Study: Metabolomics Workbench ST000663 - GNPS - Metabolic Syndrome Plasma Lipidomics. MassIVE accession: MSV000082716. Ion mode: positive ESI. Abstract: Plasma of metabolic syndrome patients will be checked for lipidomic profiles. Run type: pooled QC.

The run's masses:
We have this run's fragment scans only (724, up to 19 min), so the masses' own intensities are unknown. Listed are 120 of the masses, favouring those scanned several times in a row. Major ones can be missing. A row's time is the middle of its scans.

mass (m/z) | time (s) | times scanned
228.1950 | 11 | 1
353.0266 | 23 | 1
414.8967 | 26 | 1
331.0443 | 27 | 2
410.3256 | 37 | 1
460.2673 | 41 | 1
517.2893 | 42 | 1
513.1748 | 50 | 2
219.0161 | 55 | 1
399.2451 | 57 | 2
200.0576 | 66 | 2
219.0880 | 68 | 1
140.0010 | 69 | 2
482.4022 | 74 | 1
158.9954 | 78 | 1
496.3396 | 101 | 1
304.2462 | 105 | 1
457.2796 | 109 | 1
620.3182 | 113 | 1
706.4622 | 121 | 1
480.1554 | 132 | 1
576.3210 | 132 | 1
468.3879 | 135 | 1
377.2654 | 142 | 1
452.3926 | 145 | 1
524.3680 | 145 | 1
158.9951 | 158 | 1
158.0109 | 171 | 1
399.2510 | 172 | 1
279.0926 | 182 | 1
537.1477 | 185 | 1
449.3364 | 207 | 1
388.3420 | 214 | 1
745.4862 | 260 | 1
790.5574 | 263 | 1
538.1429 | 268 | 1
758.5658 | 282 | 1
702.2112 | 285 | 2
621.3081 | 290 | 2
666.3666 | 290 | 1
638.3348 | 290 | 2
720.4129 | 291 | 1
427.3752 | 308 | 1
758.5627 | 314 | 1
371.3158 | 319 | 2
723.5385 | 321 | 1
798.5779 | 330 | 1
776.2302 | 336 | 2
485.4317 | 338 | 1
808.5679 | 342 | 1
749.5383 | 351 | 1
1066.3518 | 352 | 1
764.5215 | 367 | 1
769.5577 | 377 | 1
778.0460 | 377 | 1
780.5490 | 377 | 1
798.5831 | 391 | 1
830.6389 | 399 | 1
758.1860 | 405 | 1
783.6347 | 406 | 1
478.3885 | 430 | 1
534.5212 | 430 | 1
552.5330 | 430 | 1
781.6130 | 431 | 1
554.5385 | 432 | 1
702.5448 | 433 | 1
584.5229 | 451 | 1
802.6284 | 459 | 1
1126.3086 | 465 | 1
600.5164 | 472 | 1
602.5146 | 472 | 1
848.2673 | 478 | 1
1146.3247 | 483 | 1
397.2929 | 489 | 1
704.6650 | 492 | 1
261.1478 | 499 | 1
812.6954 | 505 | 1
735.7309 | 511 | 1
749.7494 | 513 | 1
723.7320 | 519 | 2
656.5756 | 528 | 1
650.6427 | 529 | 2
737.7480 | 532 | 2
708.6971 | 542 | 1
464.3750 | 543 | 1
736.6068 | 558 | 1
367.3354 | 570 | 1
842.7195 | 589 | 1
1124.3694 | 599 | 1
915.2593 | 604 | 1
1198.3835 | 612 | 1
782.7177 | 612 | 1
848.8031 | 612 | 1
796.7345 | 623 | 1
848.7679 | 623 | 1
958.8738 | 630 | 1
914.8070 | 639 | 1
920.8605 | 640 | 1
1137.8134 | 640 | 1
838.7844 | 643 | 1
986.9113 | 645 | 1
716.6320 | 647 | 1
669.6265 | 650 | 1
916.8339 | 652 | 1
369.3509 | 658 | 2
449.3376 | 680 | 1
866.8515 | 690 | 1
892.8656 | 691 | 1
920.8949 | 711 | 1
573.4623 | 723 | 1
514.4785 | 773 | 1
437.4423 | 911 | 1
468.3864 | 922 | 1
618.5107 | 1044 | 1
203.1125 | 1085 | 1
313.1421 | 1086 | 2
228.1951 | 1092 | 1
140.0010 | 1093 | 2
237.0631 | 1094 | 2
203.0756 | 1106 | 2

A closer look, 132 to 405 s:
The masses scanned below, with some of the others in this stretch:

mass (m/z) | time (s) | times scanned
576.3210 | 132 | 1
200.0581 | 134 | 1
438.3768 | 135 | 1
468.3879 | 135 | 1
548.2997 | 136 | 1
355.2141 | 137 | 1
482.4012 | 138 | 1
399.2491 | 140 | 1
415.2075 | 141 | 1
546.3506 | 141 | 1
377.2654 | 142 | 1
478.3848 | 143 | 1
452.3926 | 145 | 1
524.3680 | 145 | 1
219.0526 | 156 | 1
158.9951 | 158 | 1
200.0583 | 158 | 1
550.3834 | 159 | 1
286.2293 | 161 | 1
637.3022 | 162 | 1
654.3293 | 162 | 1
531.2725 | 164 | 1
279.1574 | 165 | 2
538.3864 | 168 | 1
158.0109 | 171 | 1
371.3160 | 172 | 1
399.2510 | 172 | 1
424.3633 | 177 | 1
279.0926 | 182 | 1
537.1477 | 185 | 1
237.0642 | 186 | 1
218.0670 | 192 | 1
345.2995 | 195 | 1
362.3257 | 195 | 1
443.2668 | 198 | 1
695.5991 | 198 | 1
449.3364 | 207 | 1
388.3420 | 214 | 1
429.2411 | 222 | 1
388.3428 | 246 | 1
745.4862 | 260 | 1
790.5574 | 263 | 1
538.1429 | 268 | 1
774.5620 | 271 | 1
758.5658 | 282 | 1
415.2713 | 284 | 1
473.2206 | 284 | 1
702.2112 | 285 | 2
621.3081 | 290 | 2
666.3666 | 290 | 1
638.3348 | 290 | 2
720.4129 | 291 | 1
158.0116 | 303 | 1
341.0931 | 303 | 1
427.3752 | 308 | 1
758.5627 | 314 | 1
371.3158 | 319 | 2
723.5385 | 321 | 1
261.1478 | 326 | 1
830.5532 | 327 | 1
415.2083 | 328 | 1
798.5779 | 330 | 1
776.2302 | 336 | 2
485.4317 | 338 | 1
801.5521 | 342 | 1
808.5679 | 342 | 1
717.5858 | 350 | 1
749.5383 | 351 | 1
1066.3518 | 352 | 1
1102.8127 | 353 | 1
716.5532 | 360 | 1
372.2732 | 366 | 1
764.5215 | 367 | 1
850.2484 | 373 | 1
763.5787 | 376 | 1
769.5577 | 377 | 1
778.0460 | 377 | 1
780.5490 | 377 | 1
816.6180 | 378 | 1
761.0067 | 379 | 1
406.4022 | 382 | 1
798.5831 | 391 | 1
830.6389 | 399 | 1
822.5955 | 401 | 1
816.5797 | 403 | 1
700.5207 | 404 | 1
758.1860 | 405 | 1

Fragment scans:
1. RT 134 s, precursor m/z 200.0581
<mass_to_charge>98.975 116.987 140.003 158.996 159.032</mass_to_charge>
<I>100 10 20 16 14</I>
Reads as calcium adduct ion (CaC7H14NO3+).

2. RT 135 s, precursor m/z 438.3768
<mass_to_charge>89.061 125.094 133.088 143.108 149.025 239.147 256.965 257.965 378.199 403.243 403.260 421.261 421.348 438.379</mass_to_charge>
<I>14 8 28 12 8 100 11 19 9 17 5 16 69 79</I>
The ion is C23H52NO6+. This scan alone may not settle the call.

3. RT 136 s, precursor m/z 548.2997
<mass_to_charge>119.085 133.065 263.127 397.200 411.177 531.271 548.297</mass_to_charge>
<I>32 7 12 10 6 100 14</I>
Ion C33H42NO6+, likely [M+NH4]+ of C33H38O6; structure open.
Peak assignments:
119.085 = C9H11+
133.065 = C9H9O+
263.127 = C15H19O4+
397.200 = C24H29O5+
531.271 = C33H39O6+ (NH3 lost)
548.297 = C33H42NO6+ (precursor)

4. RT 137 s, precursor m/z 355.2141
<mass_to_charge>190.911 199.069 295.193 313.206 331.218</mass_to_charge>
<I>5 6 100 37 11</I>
Tentative formulas, best first: C22H28FN2O+, score 0.13. Neutral losses: C2H2O to 313.206, C2H4O2 to 295.193.

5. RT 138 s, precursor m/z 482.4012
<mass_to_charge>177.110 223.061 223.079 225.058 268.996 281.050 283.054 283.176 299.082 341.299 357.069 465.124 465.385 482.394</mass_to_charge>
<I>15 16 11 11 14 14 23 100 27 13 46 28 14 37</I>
The ion is C25H56NO7+. This scan alone may not settle the call.

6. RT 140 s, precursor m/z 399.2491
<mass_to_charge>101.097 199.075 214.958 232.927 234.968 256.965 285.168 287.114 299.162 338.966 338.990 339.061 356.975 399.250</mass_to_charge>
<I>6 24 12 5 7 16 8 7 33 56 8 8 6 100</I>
The ion is C18H40O7P+.

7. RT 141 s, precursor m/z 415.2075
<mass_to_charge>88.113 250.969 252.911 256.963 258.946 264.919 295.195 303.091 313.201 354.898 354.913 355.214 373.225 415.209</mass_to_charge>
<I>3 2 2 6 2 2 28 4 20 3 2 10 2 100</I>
Best ion formula, uncertain: C22H32NaO6+. This ion alone may not settle the call.

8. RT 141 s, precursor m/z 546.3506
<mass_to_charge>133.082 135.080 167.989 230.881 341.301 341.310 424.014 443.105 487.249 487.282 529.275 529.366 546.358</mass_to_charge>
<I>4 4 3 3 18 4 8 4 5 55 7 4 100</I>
Tentatively the lipid LPC 18:0 (C26H54NO7P, [M+Na]+).
Peak assignments:
135.080 = C9H11O+
487.282 = C23H45NaO7P+ (C3H9N lost)
546.358 = C26H54NNaO7P+ (precursor)

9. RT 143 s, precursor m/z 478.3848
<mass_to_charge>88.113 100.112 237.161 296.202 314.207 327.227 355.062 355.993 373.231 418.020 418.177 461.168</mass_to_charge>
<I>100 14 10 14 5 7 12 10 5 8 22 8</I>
Best ion formula, uncertain: C29H52NO4+. This scan alone may not settle the call.
Peak assignments:
88.113 = C5H14N+
100.112 = C6H14N+

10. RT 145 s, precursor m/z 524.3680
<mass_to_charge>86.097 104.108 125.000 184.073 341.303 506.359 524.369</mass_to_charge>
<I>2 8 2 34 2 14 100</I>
Appears at about the same time as scan 8, and the two masses fit one molecule, C26H54NO7P, as [M+Na]+ there and [M+H]+ here. Fragments are those of a lysophosphatidylcholine. Mass fits LPC 18:0, C26H54NO7P, as [M+H]+.
Peak assignments:
86.097 = C5H12N+
104.108 = C5H14NO+
125.000 = C2H6O4P+
184.073 = C5H15NO4P+
341.303 = C21H41O3+
506.359 = C26H53NO6P+ (H2O lost)
524.369 = C26H55NO7P+ (precursor)

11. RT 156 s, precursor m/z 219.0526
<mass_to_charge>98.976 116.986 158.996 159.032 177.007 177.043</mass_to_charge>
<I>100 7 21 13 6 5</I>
Reads as metal adduct ion.

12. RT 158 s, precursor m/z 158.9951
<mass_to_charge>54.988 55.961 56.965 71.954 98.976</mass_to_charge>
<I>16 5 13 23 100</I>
Reads as inorganic or metal-containing ion.

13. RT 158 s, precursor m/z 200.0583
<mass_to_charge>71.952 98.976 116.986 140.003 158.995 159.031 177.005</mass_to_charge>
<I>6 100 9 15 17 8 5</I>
Reads as calcium adduct ion (CaC7H14NO3+).

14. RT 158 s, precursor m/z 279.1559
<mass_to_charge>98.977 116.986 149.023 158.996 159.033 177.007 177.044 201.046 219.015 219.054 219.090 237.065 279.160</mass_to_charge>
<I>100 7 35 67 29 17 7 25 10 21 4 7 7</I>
Reads as calcium adduct ion (CaC10H27N2O4+).

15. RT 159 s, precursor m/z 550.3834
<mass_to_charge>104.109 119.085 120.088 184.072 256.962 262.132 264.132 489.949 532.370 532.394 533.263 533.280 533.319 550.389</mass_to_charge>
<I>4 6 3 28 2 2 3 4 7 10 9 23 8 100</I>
The ion is C28H57NO7P+. This scan alone may not settle the call.

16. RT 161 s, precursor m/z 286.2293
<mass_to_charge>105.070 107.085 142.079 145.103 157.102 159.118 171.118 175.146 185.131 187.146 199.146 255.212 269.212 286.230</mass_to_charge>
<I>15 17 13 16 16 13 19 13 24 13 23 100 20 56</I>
Fragments with one fitting formula: 171.118 C13H15+, 159.118 C12H15+, 157.102 C12H13+, 107.085 C8H11+, 105.070 C8H9+.

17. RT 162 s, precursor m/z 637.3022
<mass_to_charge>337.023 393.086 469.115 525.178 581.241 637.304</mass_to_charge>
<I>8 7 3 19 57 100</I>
Best ion formula, uncertain: C33H51O8P2+. This ion alone may not settle the call.
Peak assignments:
337.023 = C11H15O8P2+
393.086 = C15H23O8P2+
469.115 = C21H27O8P2+
525.178 = C25H35O8P2+
581.241 = C29H43O8P2+ (C4H8 lost)
637.304 = C33H51O8P2+ (precursor)

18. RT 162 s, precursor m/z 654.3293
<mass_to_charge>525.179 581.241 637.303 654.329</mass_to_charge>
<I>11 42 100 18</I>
Best ion formula, uncertain: C33H54NO8P2+.
Peak assignments:
525.179 = C25H35O8P2+
581.241 = C29H43O8P2+ (C4H11N lost)
637.303 = C33H51O8P2+ (NH3 lost)
654.329 = C33H54NO8P2+ (precursor)
Structure candidates for C33H50O8P2 [M+NH4]+, most likely first:
CC(C)(C)c1ccc(OP2(=O)OCC3(CO2)COP(=O)(Oc2ccc(C(C)(C)C)cc2C(C)(C)C)OC3)c(C(C)(C)C)c1: 0.38
other: 0.62

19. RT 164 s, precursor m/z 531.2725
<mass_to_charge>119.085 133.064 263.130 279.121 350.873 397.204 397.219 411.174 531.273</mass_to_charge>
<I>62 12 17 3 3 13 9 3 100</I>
Best ion formula, uncertain: C33H39O6+. This ion alone may not settle the call.
Peak assignments:
119.085 = C9H11+
133.064 = C9H9O+
263.130 = C15H19O4+
279.121 = C15H19O5+
397.204 = C24H29O5+
397.219 = C28H29O2+
531.273 = C33H39O6+ (precursor)

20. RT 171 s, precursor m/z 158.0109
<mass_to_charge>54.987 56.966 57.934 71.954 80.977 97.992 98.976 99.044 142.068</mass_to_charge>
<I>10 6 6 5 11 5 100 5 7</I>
Reads as inorganic or metal-containing ion.

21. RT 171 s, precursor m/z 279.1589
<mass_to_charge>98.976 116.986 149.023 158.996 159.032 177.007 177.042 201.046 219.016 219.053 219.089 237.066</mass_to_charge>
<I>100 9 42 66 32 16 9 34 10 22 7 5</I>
Reads as calcium adduct ion (CaC10H27N2O4+).

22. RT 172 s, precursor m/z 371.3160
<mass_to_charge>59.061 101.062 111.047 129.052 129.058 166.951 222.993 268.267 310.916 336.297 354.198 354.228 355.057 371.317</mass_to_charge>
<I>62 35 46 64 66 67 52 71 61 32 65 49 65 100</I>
Reads as siloxane background ion. This scan alone may not settle the call.

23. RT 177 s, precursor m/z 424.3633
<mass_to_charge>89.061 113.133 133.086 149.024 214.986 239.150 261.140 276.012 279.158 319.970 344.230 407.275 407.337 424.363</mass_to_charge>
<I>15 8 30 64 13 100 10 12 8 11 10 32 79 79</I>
[M+NH4]+ of C22H46O6; probably Laureth-5, CCCCCCCCCCCCOCCOCCOCCOCCOCCO or a near isomer.
Peak assignments:
113.133 = C8H17+
239.150 = C10H23O6+
407.337 = C22H47O6+ (NH3 lost)
424.363 = C22H50NO6+ (precursor)
Structure candidates for C22H46O6 [M+NH4]+, most likely first:
Laureth-5, CCCCCCCCCCCCOCCOCCOCCOCCOCCO: 0.32
CCCCCCC(C)CCCCOCCOCCOCCOCCOCCO: 0.05
CCCCCCCCCC(C)COCCOCCOCCOCCOCCO: 0.04
CCCCCCCCCCC(C)OCCOCCOCCOCCOCCO: 0.04
other: 0.55

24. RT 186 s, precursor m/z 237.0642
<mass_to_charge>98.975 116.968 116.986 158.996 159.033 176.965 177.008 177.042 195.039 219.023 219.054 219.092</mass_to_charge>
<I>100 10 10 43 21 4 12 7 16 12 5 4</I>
Tentative formulas, best first: C6H13N4O4S+, score 0.73. If right, neutral C6H12N4O4S, [M+H]+. Under C6H13N4O4S+: assigned ions: 219.054 C6H11N4O3S+, 159.033 C4H7N4OS+, 98.975 H3O4S+.

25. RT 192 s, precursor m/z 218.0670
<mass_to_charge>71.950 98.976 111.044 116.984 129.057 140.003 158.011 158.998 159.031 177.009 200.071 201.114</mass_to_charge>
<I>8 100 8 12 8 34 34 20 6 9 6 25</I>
Reads as calcium adduct ion (CaC7H16NO4+).

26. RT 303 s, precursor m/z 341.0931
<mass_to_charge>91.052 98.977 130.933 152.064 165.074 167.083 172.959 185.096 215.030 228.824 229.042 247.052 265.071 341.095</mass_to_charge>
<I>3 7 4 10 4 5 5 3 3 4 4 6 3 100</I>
Ion C19H18O4P+, likely [M+H]+ of C19H17O4P; structure open.

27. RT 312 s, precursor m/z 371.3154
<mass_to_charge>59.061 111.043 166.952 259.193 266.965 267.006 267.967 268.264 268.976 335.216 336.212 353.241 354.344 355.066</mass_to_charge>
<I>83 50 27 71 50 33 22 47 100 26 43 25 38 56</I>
Fragments with one fitting formula: 59.061 C2H7N2+.

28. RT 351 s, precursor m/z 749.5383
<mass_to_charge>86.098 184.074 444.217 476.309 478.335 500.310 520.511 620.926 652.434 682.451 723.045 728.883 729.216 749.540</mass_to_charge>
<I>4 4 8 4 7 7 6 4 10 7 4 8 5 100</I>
Fragments with one fitting formula: 86.098 C5H12N+.

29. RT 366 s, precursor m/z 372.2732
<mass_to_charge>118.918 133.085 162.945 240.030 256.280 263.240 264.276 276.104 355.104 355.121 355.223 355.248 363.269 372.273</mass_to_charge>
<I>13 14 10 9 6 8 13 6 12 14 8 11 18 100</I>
Neutral losses: NH3 to 355.248.

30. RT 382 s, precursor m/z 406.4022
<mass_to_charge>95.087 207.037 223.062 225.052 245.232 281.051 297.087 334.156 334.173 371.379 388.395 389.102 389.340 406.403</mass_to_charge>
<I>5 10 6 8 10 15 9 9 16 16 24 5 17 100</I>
Neutral losses: H2O to 388.395.

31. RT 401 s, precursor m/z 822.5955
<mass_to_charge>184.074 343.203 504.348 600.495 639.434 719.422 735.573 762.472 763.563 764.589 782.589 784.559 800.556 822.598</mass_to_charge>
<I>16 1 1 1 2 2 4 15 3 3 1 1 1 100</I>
Best ion formula, uncertain: C47H85NO8P+. Class: Glycerophospholipids.
Peak assignments:
184.074 = C5H15NO4P+
343.203 = C18H32O4P+
504.348 = C26H51NO6P+
763.563 = C45H80O7P+ (C2H5NO lost)
822.598 = C47H85NO8P+ (precursor)

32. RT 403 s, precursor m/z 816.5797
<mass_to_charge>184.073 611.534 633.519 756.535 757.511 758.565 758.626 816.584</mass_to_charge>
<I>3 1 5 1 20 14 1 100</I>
Ion C46H84NNaO7P+, likely [M+Na]+ of C46H84NO7P; structure open.
Peak assignments:
756.535 = C43H76NNaO6P+ (C3H8O lost)
757.511 = C43H75NaO7P+ (C3H9N lost)
816.584 = C46H84NNaO7P+ (precursor)

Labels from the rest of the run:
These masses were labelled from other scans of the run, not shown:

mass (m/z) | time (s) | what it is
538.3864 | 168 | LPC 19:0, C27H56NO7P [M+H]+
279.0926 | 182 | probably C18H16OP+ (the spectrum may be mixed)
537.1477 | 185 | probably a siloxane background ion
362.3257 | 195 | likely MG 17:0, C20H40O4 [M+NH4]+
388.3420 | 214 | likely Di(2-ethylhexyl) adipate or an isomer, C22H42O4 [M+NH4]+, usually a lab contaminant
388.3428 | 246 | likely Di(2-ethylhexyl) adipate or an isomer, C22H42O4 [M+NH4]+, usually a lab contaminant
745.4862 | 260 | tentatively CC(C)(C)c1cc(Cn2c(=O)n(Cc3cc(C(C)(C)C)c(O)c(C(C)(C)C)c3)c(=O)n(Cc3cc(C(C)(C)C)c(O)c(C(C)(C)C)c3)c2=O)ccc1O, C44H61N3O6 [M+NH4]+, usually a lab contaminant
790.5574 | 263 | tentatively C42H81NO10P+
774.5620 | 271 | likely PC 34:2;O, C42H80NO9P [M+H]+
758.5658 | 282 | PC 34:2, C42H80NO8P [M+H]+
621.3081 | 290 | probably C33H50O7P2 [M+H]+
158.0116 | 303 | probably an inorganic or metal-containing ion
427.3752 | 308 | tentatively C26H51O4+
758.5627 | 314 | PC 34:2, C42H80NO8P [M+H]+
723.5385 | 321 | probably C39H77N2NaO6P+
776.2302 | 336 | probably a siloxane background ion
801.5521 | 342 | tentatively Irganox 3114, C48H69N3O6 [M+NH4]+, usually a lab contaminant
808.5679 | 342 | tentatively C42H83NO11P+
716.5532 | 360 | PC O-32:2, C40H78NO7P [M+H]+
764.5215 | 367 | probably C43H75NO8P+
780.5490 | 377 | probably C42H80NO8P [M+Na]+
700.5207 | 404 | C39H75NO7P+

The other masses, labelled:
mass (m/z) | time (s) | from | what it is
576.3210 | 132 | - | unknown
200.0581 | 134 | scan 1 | probably a calcium adduct ion
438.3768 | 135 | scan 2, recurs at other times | probably C23H52NO6+ (perhaps background, or a peak's tail)
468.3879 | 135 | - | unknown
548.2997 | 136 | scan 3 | probably C33H38O6 [M+NH4]+
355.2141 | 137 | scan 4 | unknown
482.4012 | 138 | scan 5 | probably C25H56NO7+
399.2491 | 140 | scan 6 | probably C18H40O7P+
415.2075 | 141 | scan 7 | tentatively C22H32NaO6+
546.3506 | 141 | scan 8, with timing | probably [M+Na]+ of the molecule that gives 524.3680 (LPC 18:0)
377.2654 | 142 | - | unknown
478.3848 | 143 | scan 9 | tentatively C29H52NO4+
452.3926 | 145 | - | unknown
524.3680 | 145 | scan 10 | LPC 18:0, C26H54NO7P [M+H]+
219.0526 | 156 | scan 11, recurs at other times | probably a metal adduct ion (perhaps background, or a peak's tail)
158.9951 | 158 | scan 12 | probably an inorganic or metal-containing ion
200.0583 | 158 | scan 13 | probably a calcium adduct ion
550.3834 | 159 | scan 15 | probably C28H57NO7P+
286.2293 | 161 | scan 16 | unknown
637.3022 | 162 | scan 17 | tentatively C33H51O8P2+
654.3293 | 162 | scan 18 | tentatively C33H54NO8P2+
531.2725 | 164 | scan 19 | tentatively C33H39O6+
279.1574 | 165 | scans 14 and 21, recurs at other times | probably a calcium adduct ion (perhaps background, or a peak's tail)
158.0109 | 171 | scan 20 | probably an inorganic or metal-containing ion
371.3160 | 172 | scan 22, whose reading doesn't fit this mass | unknown
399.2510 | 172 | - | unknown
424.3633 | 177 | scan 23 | likely Laureth-5 or an isomer, C22H46O6 [M+NH4]+, usually a lab contaminant
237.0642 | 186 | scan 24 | unknown
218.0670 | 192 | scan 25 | probably a calcium adduct ion
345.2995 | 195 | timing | probably [M+H]+ of the molecule that gives 362.3257 (likely MG 17:0)
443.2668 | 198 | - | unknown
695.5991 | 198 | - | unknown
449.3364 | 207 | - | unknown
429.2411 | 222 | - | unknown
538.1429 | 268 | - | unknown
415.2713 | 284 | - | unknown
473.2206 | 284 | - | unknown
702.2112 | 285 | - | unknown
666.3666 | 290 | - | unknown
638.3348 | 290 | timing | probably [M+NH4]+ of the molecule that gives 621.3081 (C33H50O7P2)
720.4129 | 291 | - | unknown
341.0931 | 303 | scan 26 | probably C19H17O4P [M+H]+
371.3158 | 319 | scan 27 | unknown
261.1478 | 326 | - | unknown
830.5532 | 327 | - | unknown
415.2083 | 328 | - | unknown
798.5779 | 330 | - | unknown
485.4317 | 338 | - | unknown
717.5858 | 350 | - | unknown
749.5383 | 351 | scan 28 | unknown
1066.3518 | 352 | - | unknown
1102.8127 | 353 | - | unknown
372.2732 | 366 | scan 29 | unknown
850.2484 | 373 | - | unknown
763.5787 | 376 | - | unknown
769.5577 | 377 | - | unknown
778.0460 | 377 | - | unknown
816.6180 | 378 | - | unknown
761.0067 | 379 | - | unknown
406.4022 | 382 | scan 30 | unknown
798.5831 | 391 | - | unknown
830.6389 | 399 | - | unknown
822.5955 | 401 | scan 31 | tentatively C47H85NO8P+
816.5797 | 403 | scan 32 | probably C46H84NO7P [M+Na]+
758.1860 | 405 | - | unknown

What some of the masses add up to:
- At 145 s, 2 masses probably come from one molecule, LPC 18:0 (C26H54NO7P): 524.3680 [M+H]+ and 546.3506 [M+Na]+.
- At 195 s, 2 masses probably come from one molecule, likely MG 17:0 (C20H40O4): 362.3257 [M+NH4]+ and 345.2995 [M+H]+.
- At 290 s, 2 masses probably come from one molecule, C33H50O7P2: 621.3081 [M+H]+ and 638.3348 [M+NH4]+.